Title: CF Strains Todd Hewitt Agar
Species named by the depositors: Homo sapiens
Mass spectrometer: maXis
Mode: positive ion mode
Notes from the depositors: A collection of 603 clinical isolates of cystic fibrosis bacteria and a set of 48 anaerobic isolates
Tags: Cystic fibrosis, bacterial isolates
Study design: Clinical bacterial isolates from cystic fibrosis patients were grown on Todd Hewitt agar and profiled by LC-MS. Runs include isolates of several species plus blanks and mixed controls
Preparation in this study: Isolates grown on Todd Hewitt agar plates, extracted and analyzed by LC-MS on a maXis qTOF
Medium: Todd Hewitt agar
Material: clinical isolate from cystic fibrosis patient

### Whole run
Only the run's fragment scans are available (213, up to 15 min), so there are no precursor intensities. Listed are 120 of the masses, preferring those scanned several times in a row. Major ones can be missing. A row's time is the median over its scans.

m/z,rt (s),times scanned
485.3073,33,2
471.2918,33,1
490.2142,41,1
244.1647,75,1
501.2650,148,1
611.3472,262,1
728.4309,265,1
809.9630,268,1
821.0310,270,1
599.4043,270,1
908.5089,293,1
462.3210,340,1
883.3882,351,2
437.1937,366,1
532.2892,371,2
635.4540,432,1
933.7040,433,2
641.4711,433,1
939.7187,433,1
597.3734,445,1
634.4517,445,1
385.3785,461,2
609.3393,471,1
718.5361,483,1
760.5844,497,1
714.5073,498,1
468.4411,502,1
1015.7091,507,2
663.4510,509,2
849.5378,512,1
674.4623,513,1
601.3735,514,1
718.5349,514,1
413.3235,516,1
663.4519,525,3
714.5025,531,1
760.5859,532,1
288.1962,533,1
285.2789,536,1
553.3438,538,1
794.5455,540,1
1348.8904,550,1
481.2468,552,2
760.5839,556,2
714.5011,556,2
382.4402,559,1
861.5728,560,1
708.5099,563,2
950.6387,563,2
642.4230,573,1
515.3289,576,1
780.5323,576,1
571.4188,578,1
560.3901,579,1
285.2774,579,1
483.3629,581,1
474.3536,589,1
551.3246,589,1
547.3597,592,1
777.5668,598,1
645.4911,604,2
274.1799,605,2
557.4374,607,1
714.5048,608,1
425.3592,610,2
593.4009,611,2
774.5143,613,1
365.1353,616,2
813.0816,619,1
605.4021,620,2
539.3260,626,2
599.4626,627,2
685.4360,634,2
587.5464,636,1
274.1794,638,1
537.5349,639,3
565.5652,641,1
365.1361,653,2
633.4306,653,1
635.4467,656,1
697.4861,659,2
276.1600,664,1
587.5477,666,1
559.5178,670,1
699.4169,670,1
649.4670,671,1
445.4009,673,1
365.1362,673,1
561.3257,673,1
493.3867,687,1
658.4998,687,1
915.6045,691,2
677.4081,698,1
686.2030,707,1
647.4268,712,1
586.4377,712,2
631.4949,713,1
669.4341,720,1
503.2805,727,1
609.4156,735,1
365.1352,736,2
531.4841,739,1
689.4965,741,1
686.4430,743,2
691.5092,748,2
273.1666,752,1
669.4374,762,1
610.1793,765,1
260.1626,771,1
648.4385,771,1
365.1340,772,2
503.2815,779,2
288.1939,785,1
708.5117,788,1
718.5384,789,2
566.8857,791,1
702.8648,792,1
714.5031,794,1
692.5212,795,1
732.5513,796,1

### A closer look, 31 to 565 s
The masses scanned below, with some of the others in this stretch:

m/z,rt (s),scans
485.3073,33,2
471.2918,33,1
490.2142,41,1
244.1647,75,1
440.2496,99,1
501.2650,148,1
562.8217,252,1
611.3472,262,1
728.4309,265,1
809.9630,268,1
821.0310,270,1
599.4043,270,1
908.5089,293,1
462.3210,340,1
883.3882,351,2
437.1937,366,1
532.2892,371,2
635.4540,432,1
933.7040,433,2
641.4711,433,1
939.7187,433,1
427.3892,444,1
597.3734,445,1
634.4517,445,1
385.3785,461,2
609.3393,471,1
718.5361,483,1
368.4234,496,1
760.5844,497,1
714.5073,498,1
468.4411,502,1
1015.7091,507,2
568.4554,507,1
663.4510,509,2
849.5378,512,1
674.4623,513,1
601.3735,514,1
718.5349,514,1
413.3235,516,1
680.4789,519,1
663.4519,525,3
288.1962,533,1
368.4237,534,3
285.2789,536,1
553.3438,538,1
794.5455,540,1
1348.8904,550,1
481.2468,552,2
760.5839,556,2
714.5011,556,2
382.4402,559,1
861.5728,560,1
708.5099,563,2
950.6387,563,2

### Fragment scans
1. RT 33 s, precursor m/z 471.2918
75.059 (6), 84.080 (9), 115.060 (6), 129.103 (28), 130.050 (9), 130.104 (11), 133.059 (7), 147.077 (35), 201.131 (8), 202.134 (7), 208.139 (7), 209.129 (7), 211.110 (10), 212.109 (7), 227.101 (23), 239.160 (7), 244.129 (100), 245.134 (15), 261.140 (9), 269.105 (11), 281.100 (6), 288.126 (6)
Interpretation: Small ions: 129.103 C6H13N2O+, 84.080 C5H10N+. No confident formula. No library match.

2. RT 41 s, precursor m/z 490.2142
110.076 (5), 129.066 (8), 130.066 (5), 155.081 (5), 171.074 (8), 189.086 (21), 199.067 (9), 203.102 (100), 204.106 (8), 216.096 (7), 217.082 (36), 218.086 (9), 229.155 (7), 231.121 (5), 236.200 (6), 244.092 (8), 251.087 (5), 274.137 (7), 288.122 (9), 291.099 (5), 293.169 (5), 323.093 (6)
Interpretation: Best ion formula, uncertain: C19H32N5O10+. (p = 0.69).
Fragment ions: m/z 129.066 C5H9N2O2+; m/z 130.066 C9H8N+; m/z 155.081 C7H11N2O2+; m/z 189.086 C7H13N2O4+; m/z 203.102 C8H15N2O4+; m/z 216.096 C8H14N3O4+; m/z 217.082 C8H13N2O5+; m/z 229.155 C11H21N2O3+; m/z 231.121 C11H19O5+; m/z 236.200 C15H26NO+; m/z 244.092 C9H14N3O5+; m/z 251.087 C8H15N2O7+; m/z 274.137 C11H20N3O5+; m/z 288.122 C16H18NO4+; m/z 293.169 C12H25N2O6+

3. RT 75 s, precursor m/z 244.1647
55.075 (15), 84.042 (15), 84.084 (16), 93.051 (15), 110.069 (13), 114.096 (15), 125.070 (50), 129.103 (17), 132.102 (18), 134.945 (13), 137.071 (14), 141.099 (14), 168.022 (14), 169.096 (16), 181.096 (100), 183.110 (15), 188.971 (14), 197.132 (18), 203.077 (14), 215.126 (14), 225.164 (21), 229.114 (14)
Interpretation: Small ions: 129.103 C6H13N2O+. Tentative formulas, best first: C11H22N3O3+ 0.19. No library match.

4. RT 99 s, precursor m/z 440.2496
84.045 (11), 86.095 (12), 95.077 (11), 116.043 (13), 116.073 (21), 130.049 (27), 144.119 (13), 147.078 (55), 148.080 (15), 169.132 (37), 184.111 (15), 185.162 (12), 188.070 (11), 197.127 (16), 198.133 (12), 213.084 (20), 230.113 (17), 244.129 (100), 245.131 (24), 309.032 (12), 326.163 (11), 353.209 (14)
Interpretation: Small ions: 86.095 C5H12N+, 84.045 C4H6NO+. No confident formula. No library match.

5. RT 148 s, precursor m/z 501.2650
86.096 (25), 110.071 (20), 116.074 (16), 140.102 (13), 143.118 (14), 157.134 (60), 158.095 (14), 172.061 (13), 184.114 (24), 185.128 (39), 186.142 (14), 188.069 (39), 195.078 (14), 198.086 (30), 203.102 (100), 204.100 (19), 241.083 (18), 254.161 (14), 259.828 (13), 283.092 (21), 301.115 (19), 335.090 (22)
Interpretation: Ion C21H37N6O8+, likely [M+H]+ of C21H36N6O8; structure open. A better scan would help confirm this. (p = 0.87).
Fragment ions: m/z 86.096 C5H12N+; m/z 110.071 C5H8N3+; m/z 143.118 C7H15N2O+; m/z 157.134 C8H17N2O+; m/z 158.095 C11H12N+; m/z 185.128 C9H17N2O2+; m/z 188.069 C11H10NO2+; m/z 198.086 C8H12N3O3+; m/z 204.100 C12H14NO2+; m/z 254.161 C11H20N5O2+; m/z 283.092 C12H15N2O6+

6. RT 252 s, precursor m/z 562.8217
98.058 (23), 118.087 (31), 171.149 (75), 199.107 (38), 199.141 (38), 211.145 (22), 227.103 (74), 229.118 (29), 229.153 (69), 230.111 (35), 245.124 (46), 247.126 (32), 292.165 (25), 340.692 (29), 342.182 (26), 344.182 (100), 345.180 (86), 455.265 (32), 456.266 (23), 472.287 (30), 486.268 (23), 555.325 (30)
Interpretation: Small ions: 118.087 C5H12NO2+. No confident formula. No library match.

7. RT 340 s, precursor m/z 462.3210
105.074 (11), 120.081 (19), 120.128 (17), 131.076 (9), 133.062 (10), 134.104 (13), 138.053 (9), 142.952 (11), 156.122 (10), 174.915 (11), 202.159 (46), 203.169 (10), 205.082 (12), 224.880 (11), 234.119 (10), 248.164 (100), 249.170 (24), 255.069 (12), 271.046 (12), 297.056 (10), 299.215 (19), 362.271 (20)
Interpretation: Small ions: 120.081 C8H10N+. Possible markers: 120.081 (phenylalanine immonium). No confident formula. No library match.

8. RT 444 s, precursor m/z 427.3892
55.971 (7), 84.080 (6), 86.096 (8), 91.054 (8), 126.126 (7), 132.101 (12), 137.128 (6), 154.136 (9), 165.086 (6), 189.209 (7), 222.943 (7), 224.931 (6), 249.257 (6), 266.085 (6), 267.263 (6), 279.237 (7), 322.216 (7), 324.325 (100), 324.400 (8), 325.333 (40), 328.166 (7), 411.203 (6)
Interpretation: Best ion formula, uncertain: C25H51N2O3+. (p = 0.58).
Fragment ions: m/z 84.080 C5H10N+; m/z 86.096 C5H12N+; m/z 91.054 C7H7+; m/z 132.101 C6H14NO2+; m/z 249.257 C18H33+; m/z 324.325 C21H42NO+
Structure candidates for C25H50N2O3 [M+H]+, most likely first: carboxymethyl-dimethyl-[3-(octadecanoylamino)propyl]azanium, CCCCCCCCCCCCCCCCCC(=O)NCCC[N+](C)(C)CC(=O)[O-] 38%; CC(C)CCCCCCCCCCCCCCC(=O)NCCC[N+](C)(C)CC(=O)[O-] 3%; not listed 59%

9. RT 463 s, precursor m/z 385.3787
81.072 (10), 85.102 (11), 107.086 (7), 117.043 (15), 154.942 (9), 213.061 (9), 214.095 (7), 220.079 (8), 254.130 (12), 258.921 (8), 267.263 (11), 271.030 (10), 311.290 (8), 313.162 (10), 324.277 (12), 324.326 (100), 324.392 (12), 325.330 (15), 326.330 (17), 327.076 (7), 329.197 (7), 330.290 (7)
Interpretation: [M+H]+ of C23H48N2O2; a weak lead is N,N-dimethyl-3-(octadecanoylamino)propan-1-amine oxide, CCCCCCCCCCCCCCCCCC(=O)NCCC[N+](C)(C)[O-] or something close to it. A better scan would help confirm this. (p = 0.54).
Fragment ions: m/z 85.102 C6H13+; m/z 107.086 C8H11+; m/z 324.326 C21H42NO+ loss of C2H7NO

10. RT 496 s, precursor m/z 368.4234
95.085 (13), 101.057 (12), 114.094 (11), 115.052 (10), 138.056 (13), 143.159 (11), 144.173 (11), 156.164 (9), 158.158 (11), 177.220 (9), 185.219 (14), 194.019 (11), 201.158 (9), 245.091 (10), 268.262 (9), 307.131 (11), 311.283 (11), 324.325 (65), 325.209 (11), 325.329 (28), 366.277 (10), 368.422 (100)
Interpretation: Best ion formula, uncertain: C25H54N+. A better scan would help confirm this. Some main peaks are unassigned, so the spectrum may be mixed.

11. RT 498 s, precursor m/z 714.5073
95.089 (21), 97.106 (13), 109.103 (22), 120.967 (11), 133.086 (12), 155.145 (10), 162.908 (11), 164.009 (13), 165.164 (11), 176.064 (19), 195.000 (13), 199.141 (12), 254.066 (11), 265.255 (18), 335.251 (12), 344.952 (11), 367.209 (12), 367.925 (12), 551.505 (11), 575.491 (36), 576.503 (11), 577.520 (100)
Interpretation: A weak lead: PE 34:3, C39H72NO8P, [M+H]+. (p = 0.58).
Fragment ions: m/z 120.967 C2H2O4P+; m/z 164.009 C4H7NO4P+; m/z 165.164 C12H21+; m/z 577.520 C37H69O4+

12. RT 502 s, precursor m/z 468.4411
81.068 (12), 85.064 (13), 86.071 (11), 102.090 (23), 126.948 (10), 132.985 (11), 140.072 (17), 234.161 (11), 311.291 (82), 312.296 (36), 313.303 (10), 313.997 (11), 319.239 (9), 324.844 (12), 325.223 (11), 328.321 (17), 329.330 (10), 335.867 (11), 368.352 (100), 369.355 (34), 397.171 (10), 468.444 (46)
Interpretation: Best ion formula, uncertain: C29H58NO3+. (p = 0.83).
Fragment ions: m/z 81.068 C6H9+; m/z 85.064 C5H9O+; m/z 102.090 C5H12NO+; m/z 311.291 C20H39O2+; m/z 328.321 C20H42NO2+; m/z 368.352 C23H46NO2+; m/z 468.444 C29H58NO3+ (precursor)
Structure candidates for C29H57NO3 [M+H]+, most likely first: CCCCCCCCCCCCCCCCCC(=O)OCCN1C(C)(C)CC(O)CC1(C)C 10%; not listed 90%

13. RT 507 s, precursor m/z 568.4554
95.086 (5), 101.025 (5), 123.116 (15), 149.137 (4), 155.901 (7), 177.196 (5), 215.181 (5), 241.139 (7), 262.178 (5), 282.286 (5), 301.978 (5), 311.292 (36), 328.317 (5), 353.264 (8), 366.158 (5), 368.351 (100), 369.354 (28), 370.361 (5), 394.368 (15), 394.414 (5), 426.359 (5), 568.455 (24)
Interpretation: Ion C33H62NO6+, likely [M+H]+ of C33H61NO6; structure open. (p = 0.79).
Fragment ions: m/z 95.086 C7H11+; m/z 123.116 C9H15+; m/z 262.178 C16H24NO2+; m/z 311.292 C20H39O2+; m/z 368.351 C23H46NO2+; m/z 394.368 C25H48NO2+; m/z 426.359 C25H48NO4+; m/z 568.455 C33H62NO6+ (precursor)
Structure candidates for C33H61NO6 [M+H]+, most likely first: CCCCCCCCCCCCCCCCCC(=O)OCCN1C(C)(C)CC(OC(=O)CCC(=O)O)CC1(C)C (in silico) 21%; not listed 79%

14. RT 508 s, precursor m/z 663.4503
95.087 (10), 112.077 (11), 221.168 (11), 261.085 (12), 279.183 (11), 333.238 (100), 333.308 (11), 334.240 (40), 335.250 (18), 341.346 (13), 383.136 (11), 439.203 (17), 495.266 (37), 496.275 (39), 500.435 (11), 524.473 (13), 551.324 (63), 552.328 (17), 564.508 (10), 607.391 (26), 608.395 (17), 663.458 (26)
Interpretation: Best ion formula, uncertain: C42H64O4P+. (p = 0.84). Likely class: Organic phosphoric acids and derivatives.
Fragment ions: m/z 439.203 C26H32O4P+; m/z 495.266 C30H40O4P+; m/z 551.324 C34H48O4P+; m/z 607.391 C38H56O4P+ loss of C4H8; m/z 663.458 C42H64O4P+ (precursor)

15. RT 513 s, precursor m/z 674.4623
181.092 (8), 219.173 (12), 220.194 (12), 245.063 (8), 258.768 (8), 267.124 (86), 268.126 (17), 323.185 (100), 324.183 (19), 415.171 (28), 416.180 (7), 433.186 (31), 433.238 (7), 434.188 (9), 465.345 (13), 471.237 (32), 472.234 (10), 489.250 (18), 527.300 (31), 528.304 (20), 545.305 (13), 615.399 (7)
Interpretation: The ion is C39H64NO8+. (p = 0.92). Likely class: Benzene and substituted derivatives. A better scan would help confirm this.
Fragment ions: m/z 219.173 C15H23O+; m/z 245.063 C10H13O7+; m/z 323.185 C18H27O5+; m/z 433.186 C23H29O8+; m/z 489.250 C27H37O8+; m/z 545.305 C31H45O8+

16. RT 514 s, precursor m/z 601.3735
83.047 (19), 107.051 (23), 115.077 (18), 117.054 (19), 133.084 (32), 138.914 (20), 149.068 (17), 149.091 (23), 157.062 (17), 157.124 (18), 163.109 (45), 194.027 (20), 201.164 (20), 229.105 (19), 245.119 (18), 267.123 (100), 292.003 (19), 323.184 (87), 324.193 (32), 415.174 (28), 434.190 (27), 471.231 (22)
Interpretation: Best ion formula, uncertain: C35H53O8+. A better scan would help confirm this. Some main peaks are unassigned, so the spectrum may be mixed.

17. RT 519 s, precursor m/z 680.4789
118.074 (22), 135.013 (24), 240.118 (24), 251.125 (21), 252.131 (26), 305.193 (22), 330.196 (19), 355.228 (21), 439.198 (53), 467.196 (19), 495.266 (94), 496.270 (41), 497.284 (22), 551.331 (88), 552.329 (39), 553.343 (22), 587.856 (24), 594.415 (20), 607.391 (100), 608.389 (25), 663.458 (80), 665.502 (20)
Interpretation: Best ion formula, uncertain: C42H67NO4P+. (p = 0.58).
Fragment ions: m/z 439.198 C26H32O4P+; m/z 495.266 C30H40O4P+; m/z 497.284 C30H42O4P+; m/z 551.331 C34H48O4P+; m/z 553.343 C34H50O4P+; m/z 607.391 C38H56O4P+ loss of C4H11N; m/z 608.389 C37H55NO4P+ loss of C5H12

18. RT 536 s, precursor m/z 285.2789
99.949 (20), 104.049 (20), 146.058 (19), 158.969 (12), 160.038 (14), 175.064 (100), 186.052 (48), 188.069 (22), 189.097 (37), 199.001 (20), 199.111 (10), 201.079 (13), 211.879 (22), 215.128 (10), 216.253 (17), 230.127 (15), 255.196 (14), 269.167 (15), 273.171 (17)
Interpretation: Best ion formula, uncertain: C18H37O2+. Some main peaks are unassigned, so the spectrum may be mixed.

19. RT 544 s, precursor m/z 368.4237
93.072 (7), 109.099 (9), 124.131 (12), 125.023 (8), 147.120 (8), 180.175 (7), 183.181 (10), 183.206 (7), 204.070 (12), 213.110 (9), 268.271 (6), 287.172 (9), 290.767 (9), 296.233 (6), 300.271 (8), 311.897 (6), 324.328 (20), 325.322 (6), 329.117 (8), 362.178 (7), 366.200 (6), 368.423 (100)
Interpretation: Best ion formula, uncertain: C25H54N+. A better scan would help confirm this.

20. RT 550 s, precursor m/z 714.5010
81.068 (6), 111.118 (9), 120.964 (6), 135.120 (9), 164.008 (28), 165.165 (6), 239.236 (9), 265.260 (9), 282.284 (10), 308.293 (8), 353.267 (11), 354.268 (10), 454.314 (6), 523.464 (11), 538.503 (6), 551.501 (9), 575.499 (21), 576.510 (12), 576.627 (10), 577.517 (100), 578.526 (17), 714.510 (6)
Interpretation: Tentative formulas, best first: C37H74NNaO8P+ 0.18. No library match.

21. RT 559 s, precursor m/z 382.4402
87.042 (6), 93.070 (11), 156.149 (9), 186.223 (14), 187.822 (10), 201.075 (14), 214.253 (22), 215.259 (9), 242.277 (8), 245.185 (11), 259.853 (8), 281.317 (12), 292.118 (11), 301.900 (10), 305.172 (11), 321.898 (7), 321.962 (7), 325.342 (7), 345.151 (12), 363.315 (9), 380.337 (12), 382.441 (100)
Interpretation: Best ion formula, uncertain: C26H56N+.

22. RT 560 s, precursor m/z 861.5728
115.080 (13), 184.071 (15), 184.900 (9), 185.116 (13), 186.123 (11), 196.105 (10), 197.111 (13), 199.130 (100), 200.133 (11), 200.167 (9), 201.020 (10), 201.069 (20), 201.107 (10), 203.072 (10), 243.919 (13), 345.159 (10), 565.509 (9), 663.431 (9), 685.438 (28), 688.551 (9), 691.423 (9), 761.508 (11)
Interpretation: Best ion formula, uncertain: C48H82N2O9P+.

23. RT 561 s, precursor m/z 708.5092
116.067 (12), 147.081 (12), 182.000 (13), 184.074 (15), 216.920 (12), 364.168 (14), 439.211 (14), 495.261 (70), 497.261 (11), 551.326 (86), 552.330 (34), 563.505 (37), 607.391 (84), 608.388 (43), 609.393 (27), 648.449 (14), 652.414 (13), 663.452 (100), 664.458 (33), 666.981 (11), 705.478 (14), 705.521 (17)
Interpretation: Precursor loses C2H7N to 663.452. No confident formula. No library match.

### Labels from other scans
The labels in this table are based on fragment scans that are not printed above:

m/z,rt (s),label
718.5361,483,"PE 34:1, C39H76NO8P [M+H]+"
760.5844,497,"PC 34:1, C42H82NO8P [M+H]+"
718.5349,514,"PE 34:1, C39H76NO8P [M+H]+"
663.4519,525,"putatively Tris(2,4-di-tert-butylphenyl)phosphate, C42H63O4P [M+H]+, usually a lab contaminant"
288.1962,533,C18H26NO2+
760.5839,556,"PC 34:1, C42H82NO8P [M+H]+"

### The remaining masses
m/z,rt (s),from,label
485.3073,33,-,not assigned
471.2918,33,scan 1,not assigned
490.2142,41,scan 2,tentatively C19H32N5O10+
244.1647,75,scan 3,not assigned
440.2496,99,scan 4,not assigned
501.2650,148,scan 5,probably C21H36N6O8 [M+H]+
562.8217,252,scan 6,not assigned
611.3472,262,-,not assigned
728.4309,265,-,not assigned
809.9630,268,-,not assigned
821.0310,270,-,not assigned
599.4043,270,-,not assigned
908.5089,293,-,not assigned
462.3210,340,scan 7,not assigned
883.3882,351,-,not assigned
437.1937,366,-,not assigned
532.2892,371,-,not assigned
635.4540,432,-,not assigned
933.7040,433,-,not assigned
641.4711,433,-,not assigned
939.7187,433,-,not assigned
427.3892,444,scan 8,tentatively C25H51N2O3+
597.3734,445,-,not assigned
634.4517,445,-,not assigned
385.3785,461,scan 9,"tentatively N,N-dimethyl-3-(octadecanoylamino)propan-1-amine oxide or an isomer, C23H48N2O2 [M+H]+, usually a lab contaminant"
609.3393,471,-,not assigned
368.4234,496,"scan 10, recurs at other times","tentatively C25H54N+ (the spectrum may be mixed) (perhaps background, or a peak's tail)"
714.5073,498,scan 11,"tentatively PE 34:3, C39H72NO8P [M+H]+"
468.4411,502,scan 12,tentatively C29H58NO3+
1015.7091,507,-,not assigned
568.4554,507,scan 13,probably C33H61NO6 [M+H]+
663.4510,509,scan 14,tentatively C42H64O4P+
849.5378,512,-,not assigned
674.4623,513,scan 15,probably C39H64NO8+
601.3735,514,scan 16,tentatively C35H53O8+ (the spectrum may be mixed)
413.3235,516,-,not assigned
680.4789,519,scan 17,tentatively C42H67NO4P+
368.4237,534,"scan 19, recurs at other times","tentatively C25H54N+ (perhaps background, or a peak's tail)"
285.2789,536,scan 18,tentatively C18H37O2+ (the spectrum may be mixed)
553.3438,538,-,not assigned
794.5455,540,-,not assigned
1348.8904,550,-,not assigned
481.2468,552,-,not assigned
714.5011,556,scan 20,not assigned
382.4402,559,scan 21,tentatively C26H56N+
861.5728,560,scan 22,tentatively C48H82N2O9P+
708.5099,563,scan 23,not assigned
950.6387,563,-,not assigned